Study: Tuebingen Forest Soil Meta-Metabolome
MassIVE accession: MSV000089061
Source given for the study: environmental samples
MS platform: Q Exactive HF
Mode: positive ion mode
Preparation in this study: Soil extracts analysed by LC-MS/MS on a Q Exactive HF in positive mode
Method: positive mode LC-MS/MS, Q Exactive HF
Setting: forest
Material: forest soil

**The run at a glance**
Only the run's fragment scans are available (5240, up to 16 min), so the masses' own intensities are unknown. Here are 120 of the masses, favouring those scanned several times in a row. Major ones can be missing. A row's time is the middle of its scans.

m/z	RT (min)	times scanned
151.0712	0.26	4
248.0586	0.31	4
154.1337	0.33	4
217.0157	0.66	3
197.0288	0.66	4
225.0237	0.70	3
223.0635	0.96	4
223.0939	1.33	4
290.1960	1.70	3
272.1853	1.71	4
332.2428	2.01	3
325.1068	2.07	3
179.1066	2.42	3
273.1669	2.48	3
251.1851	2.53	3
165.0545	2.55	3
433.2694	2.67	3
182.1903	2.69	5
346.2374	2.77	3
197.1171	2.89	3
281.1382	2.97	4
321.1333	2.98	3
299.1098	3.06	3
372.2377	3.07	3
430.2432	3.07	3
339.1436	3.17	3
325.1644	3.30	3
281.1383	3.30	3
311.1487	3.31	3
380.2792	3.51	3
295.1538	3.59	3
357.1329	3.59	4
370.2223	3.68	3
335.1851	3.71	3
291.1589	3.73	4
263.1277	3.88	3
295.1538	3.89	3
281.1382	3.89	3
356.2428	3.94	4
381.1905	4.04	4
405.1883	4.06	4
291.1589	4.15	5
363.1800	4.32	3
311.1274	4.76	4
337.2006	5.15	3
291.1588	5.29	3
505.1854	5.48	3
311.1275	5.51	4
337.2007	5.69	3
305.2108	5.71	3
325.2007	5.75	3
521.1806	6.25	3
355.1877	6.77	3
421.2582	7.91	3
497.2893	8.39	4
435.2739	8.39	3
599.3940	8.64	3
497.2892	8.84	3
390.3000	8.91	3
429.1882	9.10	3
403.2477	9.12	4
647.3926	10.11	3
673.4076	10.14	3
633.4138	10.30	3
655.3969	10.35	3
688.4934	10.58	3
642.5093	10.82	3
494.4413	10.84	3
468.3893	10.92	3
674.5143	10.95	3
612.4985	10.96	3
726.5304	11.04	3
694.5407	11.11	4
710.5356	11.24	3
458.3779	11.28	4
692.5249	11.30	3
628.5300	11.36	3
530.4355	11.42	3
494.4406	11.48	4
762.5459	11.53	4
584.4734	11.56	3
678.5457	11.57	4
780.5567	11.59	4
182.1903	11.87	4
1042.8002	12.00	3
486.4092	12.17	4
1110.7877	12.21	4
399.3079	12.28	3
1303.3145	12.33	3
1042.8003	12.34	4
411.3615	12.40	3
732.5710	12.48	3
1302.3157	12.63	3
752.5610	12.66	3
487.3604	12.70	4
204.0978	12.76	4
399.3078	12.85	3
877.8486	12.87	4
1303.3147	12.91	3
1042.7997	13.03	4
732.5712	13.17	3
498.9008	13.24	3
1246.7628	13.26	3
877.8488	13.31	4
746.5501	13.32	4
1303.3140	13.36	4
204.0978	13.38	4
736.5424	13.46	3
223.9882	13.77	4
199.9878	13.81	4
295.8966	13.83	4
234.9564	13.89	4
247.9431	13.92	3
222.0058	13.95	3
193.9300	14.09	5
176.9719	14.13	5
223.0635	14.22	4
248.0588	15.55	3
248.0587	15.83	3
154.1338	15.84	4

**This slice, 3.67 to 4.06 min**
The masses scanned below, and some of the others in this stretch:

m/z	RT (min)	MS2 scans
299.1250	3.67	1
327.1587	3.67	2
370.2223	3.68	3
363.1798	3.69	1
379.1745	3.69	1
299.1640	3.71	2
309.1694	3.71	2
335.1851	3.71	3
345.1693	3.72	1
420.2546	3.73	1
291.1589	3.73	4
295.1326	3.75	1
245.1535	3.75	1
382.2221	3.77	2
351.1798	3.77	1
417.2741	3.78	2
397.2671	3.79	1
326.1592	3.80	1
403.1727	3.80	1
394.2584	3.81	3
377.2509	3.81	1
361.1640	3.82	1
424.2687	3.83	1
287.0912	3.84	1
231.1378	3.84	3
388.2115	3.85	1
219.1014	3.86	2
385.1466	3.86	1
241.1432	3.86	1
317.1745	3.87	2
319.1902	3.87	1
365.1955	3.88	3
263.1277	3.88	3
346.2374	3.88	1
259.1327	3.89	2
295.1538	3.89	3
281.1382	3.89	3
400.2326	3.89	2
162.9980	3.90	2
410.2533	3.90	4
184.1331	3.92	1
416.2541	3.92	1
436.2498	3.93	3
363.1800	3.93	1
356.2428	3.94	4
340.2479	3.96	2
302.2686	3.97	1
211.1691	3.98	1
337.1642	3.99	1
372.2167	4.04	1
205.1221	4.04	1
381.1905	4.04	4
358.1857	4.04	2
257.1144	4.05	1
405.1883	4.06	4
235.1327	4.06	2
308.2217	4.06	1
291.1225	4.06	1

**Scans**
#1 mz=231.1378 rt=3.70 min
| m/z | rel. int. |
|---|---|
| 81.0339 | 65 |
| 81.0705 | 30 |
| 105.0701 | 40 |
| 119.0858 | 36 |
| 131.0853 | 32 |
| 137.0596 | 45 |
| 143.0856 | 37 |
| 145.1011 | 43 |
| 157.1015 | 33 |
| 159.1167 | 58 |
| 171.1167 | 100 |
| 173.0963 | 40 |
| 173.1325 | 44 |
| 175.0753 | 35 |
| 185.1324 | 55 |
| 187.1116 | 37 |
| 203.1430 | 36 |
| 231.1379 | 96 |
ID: Assigned product ions: 185.1324 C14H17+, 137.0596 C8H9O2+, 81.0339 C5H5O+. Composition C15H19O2+; not identified further.

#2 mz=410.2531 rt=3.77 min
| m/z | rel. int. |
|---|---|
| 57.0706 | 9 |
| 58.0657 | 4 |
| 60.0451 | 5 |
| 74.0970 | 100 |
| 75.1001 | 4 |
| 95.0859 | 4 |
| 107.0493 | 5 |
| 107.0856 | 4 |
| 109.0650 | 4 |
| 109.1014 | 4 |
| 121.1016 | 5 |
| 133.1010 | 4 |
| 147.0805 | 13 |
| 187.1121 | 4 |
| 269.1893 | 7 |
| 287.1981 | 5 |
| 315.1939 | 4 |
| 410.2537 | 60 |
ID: Assigned ions: 269.1893 C19H25O+, 74.0970 C4H12N+, 57.0706 C4H9+. Composition C22H36NO6+; not identified further.

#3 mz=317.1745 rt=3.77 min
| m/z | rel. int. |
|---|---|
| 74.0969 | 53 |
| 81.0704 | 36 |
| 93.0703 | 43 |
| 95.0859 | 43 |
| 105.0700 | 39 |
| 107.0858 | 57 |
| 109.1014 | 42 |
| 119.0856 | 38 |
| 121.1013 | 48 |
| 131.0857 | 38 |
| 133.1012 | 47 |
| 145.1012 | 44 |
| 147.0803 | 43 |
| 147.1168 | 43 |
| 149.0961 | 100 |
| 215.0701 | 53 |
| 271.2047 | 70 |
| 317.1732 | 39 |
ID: Fragments: 215.0701 C13H11O3+, 107.0858 C8H11+, 95.0859 C7H11+. Composition C19H25O4+; not identified further.

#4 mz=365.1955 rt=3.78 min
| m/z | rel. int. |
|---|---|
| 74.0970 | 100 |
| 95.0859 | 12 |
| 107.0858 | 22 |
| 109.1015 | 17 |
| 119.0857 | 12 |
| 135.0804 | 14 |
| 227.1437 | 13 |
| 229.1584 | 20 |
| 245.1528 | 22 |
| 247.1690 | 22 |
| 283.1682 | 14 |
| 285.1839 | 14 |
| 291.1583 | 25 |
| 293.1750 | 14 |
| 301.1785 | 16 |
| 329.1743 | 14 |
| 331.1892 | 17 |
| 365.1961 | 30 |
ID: Losses from the precursor: 2 H2O to 329.1743. Assigned product ions: 247.1690 C16H23O2+, 229.1584 C16H21O+, 107.0858 C8H11+. C20H29O6+; most likely C20H28O6 as [M+H]+. No structure assigned.

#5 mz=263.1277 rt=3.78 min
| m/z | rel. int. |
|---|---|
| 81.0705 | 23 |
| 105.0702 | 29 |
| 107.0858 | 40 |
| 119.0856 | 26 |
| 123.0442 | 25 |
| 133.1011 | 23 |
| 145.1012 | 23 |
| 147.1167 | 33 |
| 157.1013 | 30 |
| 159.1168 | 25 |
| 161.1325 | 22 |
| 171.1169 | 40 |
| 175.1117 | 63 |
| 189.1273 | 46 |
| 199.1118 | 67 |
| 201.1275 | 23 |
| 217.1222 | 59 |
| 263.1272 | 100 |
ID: Assigned product ions: 217.1222 C14H17O2+, 199.1118 C14H15O+, 189.1273 C13H17O+, 175.1117 C12H15O+, 107.0858 C8H11+, 105.0702 C8H9+. Composition C15H19O4+; not identified further.

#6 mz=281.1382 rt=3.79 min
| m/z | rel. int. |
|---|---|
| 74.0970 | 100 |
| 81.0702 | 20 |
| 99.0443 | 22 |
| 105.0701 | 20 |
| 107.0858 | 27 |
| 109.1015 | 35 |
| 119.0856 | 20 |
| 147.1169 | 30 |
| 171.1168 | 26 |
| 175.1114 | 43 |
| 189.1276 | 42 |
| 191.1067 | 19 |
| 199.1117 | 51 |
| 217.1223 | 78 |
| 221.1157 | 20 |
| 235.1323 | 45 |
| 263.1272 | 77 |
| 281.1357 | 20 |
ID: Losses from the precursor: H2O to 263.1272, CH2O2 to 235.1323, CH2O2 + H2O to 217.1223, C6H10O5 to 119.0856. Assigned ions: 263.1272 C15H19O4+, 235.1323 C14H19O3+, 217.1223 C14H17O2+, 199.1117 C14H15O+, 189.1276 C13H17O+, 175.1114 C12H15O+. C15H21O5+; most likely C15H20O5 as [M+H]+. No structure assigned.

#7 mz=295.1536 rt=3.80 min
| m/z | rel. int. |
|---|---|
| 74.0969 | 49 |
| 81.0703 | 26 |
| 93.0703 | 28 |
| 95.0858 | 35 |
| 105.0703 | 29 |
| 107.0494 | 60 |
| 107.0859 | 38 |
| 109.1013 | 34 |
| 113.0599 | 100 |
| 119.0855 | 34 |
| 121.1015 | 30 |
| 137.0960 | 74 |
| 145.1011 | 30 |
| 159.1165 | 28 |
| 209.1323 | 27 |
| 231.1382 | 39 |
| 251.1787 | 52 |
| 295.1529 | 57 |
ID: Losses from the precursor: CH2O2 + H2O to 231.1382. Fragments: 137.0960 C9H13O+, 113.0599 C6H9O2+. C16H23O5+; most likely C16H22O5 as [M+H]+. No structure assigned.
Ranked candidates for C16H22O5 [M+H]+: Oidiolactone e, CC1(C(=O)O)CCCC2(C)C3CC(=O)OCC3(O)C=CC12 0.07; CC1=C(C=O)OC2OC3(C)CCC4C(C)CCC1C24OO3 0.04; other 0.89

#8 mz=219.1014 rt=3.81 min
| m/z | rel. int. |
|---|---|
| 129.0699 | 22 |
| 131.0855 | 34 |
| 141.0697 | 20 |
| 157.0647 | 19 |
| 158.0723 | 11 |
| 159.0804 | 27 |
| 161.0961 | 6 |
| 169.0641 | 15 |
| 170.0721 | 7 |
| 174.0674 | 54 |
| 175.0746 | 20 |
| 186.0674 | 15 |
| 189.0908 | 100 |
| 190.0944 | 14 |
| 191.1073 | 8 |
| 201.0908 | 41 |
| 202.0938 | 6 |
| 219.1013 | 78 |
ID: Fragment formulas: 201.0908 C13H13O2+, 189.0908 C12H13O2+, 159.0804 C11H11O+, 129.0699 C10H9+. Composition C13H15O3+; not identified further.

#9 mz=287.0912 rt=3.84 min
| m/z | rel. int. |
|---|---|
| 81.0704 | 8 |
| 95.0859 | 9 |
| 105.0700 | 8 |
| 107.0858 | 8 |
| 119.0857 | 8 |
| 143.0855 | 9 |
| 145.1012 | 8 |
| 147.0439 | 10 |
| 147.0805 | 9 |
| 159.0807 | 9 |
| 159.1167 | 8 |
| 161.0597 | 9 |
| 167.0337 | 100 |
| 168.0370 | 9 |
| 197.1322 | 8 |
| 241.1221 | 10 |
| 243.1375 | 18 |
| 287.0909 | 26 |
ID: Peaks explained: 167.0337 C8H7O4+, 161.0597 C10H9O2+, 147.0439 C9H7O2+. [M+H]+ of C16H14O5; probably Sakuranetin, COc1cc(O)c2c(c1)OC(c1ccc(O)cc1)CC2=O or a near isomer.
Ranked candidates for C16H14O5 [M+H]+: Sakuranetin, COc1cc(O)c2c(c1)OC(c1ccc(O)cc1)CC2=O 0.16; COc1cc(O)cc2c1C(=O)CC(c1ccc(O)cc1)O2 0.10; Poriol, Cc1c(O)cc2c(c1O)C(=O)CC(c1ccc(O)cc1)O2 0.06; Helichrysetin, COc1cc(O)cc(O)c1C(=O)C=Cc1ccc(O)cc1 0.06; other 0.62

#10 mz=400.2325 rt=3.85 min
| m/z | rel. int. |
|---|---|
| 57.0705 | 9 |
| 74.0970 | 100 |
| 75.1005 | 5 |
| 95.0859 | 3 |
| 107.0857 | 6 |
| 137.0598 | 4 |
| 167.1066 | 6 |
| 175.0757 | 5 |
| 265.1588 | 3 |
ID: Peaks explained: 167.1066 C10H15O2+, 107.0857 C8H11+, 57.0705 C4H9+. Tentative composition C20H34NO7+.

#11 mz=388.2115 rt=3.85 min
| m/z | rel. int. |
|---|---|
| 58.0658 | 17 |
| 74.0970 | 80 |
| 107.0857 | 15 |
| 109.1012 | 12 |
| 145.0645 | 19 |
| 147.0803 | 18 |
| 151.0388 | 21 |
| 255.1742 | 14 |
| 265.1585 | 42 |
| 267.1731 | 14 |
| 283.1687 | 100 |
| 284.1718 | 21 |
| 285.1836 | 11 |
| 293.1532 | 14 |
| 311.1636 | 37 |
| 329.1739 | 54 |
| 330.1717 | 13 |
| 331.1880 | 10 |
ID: Fragments: 283.1687 C19H23O2+, 265.1585 C19H21O+, 74.0970 C4H12N+. Tentative composition C22H30NO5+.

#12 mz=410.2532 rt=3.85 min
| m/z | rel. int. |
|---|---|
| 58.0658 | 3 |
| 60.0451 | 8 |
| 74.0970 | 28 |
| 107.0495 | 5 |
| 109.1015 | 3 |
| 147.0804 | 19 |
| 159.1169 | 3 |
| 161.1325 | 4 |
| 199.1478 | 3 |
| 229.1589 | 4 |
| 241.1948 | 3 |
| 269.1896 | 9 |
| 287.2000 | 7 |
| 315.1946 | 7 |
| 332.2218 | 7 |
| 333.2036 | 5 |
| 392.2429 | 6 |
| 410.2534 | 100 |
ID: Peaks explained: 332.2218 C20H30NO3+, 269.1896 C19H25O+, 74.0970 C4H12N+, 60.0451 C2H6NO+. Composition C22H36NO6+; not identified further.

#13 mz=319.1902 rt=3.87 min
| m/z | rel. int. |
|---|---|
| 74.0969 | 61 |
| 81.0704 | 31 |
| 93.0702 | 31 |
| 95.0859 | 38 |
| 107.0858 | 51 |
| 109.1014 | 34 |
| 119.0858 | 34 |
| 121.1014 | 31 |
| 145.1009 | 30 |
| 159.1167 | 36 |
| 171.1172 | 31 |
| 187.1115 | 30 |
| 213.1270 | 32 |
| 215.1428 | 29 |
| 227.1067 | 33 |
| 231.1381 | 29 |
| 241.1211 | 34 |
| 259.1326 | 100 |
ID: Assigned product ions: 259.1326 C16H19O3+, 213.1270 C15H17O+, 119.0858 C9H11+, 109.1014 C8H13+, 107.0858 C8H11+, 95.0859 C7H11+. Composition C19H27O4+; not identified further.

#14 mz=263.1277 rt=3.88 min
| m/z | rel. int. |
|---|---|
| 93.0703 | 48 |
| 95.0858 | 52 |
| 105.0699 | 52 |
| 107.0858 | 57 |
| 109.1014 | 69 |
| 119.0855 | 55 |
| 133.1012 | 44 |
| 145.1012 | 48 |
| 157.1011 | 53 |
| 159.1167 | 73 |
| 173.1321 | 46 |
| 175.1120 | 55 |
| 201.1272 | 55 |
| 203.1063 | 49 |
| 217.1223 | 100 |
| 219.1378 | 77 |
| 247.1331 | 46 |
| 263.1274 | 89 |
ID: Comes out with scan 6, and together they fit one molecule, C15H20O5, as [M+H]+ there and [M+H-H2O]+ here. So this ion is probably C15H19O4+.

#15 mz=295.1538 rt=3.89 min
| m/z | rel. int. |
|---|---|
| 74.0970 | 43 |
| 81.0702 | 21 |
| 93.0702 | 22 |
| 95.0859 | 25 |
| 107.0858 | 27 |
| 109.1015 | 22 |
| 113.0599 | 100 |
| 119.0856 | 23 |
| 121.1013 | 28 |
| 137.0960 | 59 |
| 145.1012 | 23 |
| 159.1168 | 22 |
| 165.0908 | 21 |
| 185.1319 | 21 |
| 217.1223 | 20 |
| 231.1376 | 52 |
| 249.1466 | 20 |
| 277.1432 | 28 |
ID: Assigned product ions: 277.1432 C16H21O4+, 231.1376 C15H19O2+, 137.0960 C9H13O+, 113.0599 C6H9O2+. C16H23O5+; most likely C16H22O5 as [M+H]+. No structure assigned.
Ranked candidates for C16H22O5 [M+H]+: Oidiolactone e, CC1(C(=O)O)CCCC2(C)C3CC(=O)OCC3(O)C=CC12 0.15; C=C1C(=O)OC2OC3(C)CCC4C(C)CCC1(C)C24OO3 0.13; CC1CCC23C(C)C(=O)OC4OC5(C)CCC1(C2OO5)C43 0.05; Botryosphaerin B, CC1(C(=O)O)CCCC2(C)C3CC(=O)OC3(CO)C=CC12 0.03; other 0.64

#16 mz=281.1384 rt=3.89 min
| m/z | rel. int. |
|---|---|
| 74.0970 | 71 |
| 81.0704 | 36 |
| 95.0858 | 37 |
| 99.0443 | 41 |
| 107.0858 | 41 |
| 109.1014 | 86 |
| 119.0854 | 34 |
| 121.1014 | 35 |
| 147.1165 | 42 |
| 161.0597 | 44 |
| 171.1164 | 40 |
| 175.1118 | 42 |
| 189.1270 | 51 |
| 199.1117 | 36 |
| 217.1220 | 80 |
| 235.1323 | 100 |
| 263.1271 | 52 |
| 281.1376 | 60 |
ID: C15H21O5+; most likely C15H20O5 as [M+H]+. No structure assigned.

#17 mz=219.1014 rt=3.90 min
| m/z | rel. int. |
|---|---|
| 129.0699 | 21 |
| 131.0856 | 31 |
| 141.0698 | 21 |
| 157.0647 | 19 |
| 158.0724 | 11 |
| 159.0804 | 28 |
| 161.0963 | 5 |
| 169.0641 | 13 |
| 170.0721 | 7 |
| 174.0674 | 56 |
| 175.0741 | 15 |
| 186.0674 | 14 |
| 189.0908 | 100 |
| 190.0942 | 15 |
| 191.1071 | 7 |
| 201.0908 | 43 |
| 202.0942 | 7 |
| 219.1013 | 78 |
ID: Assigned product ions: 201.0908 C13H13O2+, 189.0908 C12H13O2+. Composition C13H15O3+; not identified further.

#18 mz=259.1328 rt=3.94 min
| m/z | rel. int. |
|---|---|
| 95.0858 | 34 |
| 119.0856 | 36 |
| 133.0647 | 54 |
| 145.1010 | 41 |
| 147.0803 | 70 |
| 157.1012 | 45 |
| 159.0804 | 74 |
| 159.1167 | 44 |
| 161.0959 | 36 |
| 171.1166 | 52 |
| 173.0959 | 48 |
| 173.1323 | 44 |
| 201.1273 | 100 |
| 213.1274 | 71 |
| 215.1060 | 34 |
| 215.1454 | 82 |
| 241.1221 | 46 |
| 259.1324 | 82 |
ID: Assigned ions: 201.1273 C14H17O+, 159.0804 C11H11O+. Composition C16H19O3+; not identified further.

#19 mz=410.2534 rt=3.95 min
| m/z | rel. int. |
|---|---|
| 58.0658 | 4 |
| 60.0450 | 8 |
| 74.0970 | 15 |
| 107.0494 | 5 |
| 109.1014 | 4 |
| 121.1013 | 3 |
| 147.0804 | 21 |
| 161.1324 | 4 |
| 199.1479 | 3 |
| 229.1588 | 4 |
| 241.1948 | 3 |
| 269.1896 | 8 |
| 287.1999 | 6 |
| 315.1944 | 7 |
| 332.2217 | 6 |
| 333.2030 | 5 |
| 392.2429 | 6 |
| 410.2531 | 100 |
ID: Assigned product ions: 269.1896 C19H25O+, 74.0970 C4H12N+. Composition C22H36NO6+; not identified further.

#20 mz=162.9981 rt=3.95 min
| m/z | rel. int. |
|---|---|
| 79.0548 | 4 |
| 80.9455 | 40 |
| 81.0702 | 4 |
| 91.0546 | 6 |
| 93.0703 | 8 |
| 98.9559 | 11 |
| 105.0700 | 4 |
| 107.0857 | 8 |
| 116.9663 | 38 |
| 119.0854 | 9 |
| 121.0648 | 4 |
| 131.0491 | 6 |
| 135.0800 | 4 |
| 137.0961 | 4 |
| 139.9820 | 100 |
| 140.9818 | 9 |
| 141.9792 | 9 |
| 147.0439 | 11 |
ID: Reads as inorganic or metal-containing ion.

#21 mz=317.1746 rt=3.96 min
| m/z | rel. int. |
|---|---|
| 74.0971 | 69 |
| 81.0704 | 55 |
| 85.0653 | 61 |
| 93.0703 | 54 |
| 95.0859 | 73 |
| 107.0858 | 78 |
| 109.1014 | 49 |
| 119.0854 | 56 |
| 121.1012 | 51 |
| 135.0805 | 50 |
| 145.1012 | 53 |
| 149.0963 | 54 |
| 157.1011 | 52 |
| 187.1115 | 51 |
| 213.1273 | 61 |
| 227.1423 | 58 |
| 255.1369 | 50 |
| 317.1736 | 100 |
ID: Assigned product ions: 227.1423 C16H19O+, 213.1273 C15H17O+, 119.0854 C9H11+, 107.0858 C8H11+, 95.0859 C7H11+, 85.0653 C5H9O+. Composition C19H25O4+; not identified further.

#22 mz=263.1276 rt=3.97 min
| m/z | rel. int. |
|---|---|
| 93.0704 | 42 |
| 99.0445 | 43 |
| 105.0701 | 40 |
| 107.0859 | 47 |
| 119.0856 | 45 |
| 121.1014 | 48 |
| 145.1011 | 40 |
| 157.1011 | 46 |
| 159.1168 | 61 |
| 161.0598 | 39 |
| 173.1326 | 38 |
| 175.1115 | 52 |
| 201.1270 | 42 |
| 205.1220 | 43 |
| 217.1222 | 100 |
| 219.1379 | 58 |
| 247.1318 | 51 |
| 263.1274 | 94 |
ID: Elutes with scan 6, and the two masses fit one molecule, C15H20O5, as [M+H]+ there and [M+H-H2O]+ here. The ion is then C15H19O4+.

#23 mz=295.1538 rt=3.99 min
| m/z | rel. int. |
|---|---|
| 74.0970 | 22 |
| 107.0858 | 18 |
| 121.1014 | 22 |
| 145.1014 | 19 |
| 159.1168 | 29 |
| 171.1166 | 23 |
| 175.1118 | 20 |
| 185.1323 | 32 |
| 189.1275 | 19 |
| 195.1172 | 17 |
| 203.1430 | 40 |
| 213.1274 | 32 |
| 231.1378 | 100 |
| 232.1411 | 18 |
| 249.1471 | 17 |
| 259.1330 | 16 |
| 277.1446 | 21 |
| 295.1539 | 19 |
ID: Losses from the precursor: H2O to 277.1446, 2 H2O to 259.1330, CH2O2 + H2O to 231.1378. C16H23O5+; most likely C16H22O5 as [M+H]+. No structure assigned. This scan alone may not settle the call.

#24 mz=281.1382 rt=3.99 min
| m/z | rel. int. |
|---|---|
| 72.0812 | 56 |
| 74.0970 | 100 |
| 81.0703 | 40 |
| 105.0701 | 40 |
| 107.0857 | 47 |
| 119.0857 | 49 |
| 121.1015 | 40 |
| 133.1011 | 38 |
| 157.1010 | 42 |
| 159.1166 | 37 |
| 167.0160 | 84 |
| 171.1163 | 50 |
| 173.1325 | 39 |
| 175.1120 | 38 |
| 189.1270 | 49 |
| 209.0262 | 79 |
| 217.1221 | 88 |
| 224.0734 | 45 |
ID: Losses from the precursor: CH2O2 + H2O to 217.1221, C6H10O5 to 119.0857. Fragment formulas: 217.1221 C14H17O2+, 189.1270 C13H17O+, 119.0857 C9H11+, 107.0857 C8H11+, 105.0701 C8H9+, 81.0703 C6H9+. C15H21O5+; most likely C15H20O5 as [M+H]+. No structure assigned.

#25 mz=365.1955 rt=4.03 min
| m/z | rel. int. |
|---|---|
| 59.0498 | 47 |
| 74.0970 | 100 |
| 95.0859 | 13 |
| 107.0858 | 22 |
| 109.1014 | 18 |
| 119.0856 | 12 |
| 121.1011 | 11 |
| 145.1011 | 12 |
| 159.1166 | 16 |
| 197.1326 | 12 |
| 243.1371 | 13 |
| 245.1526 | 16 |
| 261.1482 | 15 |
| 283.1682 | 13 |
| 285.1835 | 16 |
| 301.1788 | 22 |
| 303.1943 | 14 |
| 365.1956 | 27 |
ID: Losses from the precursor: CH2O2 + H2O to 301.1788. Fragment formulas: 261.1482 C16H21O3+, 197.1326 C15H17+, 109.1014 C8H13+, 107.0858 C8H11+, 95.0859 C7H11+, 59.0498 C3H7O+. C20H29O6+; most likely C20H28O6 as [M+H]+. No structure assigned.

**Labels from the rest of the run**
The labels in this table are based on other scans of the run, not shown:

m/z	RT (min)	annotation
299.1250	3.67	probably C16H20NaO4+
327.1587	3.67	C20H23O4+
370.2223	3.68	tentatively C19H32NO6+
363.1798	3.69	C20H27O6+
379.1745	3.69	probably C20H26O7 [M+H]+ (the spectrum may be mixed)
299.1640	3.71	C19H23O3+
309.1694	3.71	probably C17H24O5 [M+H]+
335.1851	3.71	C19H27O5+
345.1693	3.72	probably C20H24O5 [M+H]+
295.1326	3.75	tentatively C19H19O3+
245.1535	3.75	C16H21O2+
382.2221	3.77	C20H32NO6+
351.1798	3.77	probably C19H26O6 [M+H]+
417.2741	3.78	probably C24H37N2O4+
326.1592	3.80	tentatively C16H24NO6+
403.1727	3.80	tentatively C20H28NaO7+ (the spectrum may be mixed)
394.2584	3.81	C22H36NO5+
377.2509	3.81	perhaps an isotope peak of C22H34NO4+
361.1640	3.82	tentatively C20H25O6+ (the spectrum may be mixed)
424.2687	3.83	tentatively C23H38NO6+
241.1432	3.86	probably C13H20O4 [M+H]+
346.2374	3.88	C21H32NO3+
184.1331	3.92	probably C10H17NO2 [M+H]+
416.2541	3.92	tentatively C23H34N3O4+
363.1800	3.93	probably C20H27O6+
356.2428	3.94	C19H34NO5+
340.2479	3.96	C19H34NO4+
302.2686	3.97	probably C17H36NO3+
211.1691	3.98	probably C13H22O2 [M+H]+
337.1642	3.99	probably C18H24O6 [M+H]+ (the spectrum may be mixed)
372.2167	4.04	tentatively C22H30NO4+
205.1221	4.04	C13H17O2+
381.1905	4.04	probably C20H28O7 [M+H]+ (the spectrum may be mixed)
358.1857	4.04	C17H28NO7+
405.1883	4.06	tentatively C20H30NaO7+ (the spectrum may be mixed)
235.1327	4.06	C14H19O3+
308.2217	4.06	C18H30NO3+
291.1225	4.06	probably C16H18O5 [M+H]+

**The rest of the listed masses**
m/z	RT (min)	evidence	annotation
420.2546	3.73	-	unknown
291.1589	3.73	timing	probably [M+H-H2O]+ of the molecule that gives 309.1694 (C17H24O5)
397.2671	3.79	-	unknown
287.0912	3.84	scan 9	likely Sakuranetin or an isomer, C16H14O5 [M+H]+
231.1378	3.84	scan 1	C15H19O2+
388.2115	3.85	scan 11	tentatively C22H30NO5+
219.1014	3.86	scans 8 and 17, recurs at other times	C13H15O3+ (perhaps background, or a peak's tail)
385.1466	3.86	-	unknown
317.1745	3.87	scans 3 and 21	C19H25O4+
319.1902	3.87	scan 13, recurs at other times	C19H27O4+ (perhaps background, or a peak's tail)
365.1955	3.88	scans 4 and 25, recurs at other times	probably C20H28O6 [M+H]+ (perhaps background, or a peak's tail)
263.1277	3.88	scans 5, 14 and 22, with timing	probably [M+H-H2O]+ of the molecule that gives 281.1382 (C15H20O5)
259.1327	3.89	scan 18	C16H19O3+
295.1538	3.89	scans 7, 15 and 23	probably C16H22O5 [M+H]+
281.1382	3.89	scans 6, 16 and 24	probably C15H20O5 [M+H]+
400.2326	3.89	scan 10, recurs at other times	tentatively C20H34NO7+ (perhaps background, or a peak's tail)
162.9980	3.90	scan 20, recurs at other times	probably an inorganic or metal-containing ion (perhaps background, or a peak's tail)
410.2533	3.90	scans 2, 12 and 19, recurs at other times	C22H36NO6+ (perhaps background, or a peak's tail)
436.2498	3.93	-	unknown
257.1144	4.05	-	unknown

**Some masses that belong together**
- At 3.71 min, 2 masses probably come from one molecule, C17H24O5: 309.1694 [M+H]+ and 291.1589 [M+H-H2O]+.
- At 3.89 min, 2 masses probably come from one molecule, C15H20O5: 281.1382 [M+H]+ and 263.1277 [M+H-H2O]+.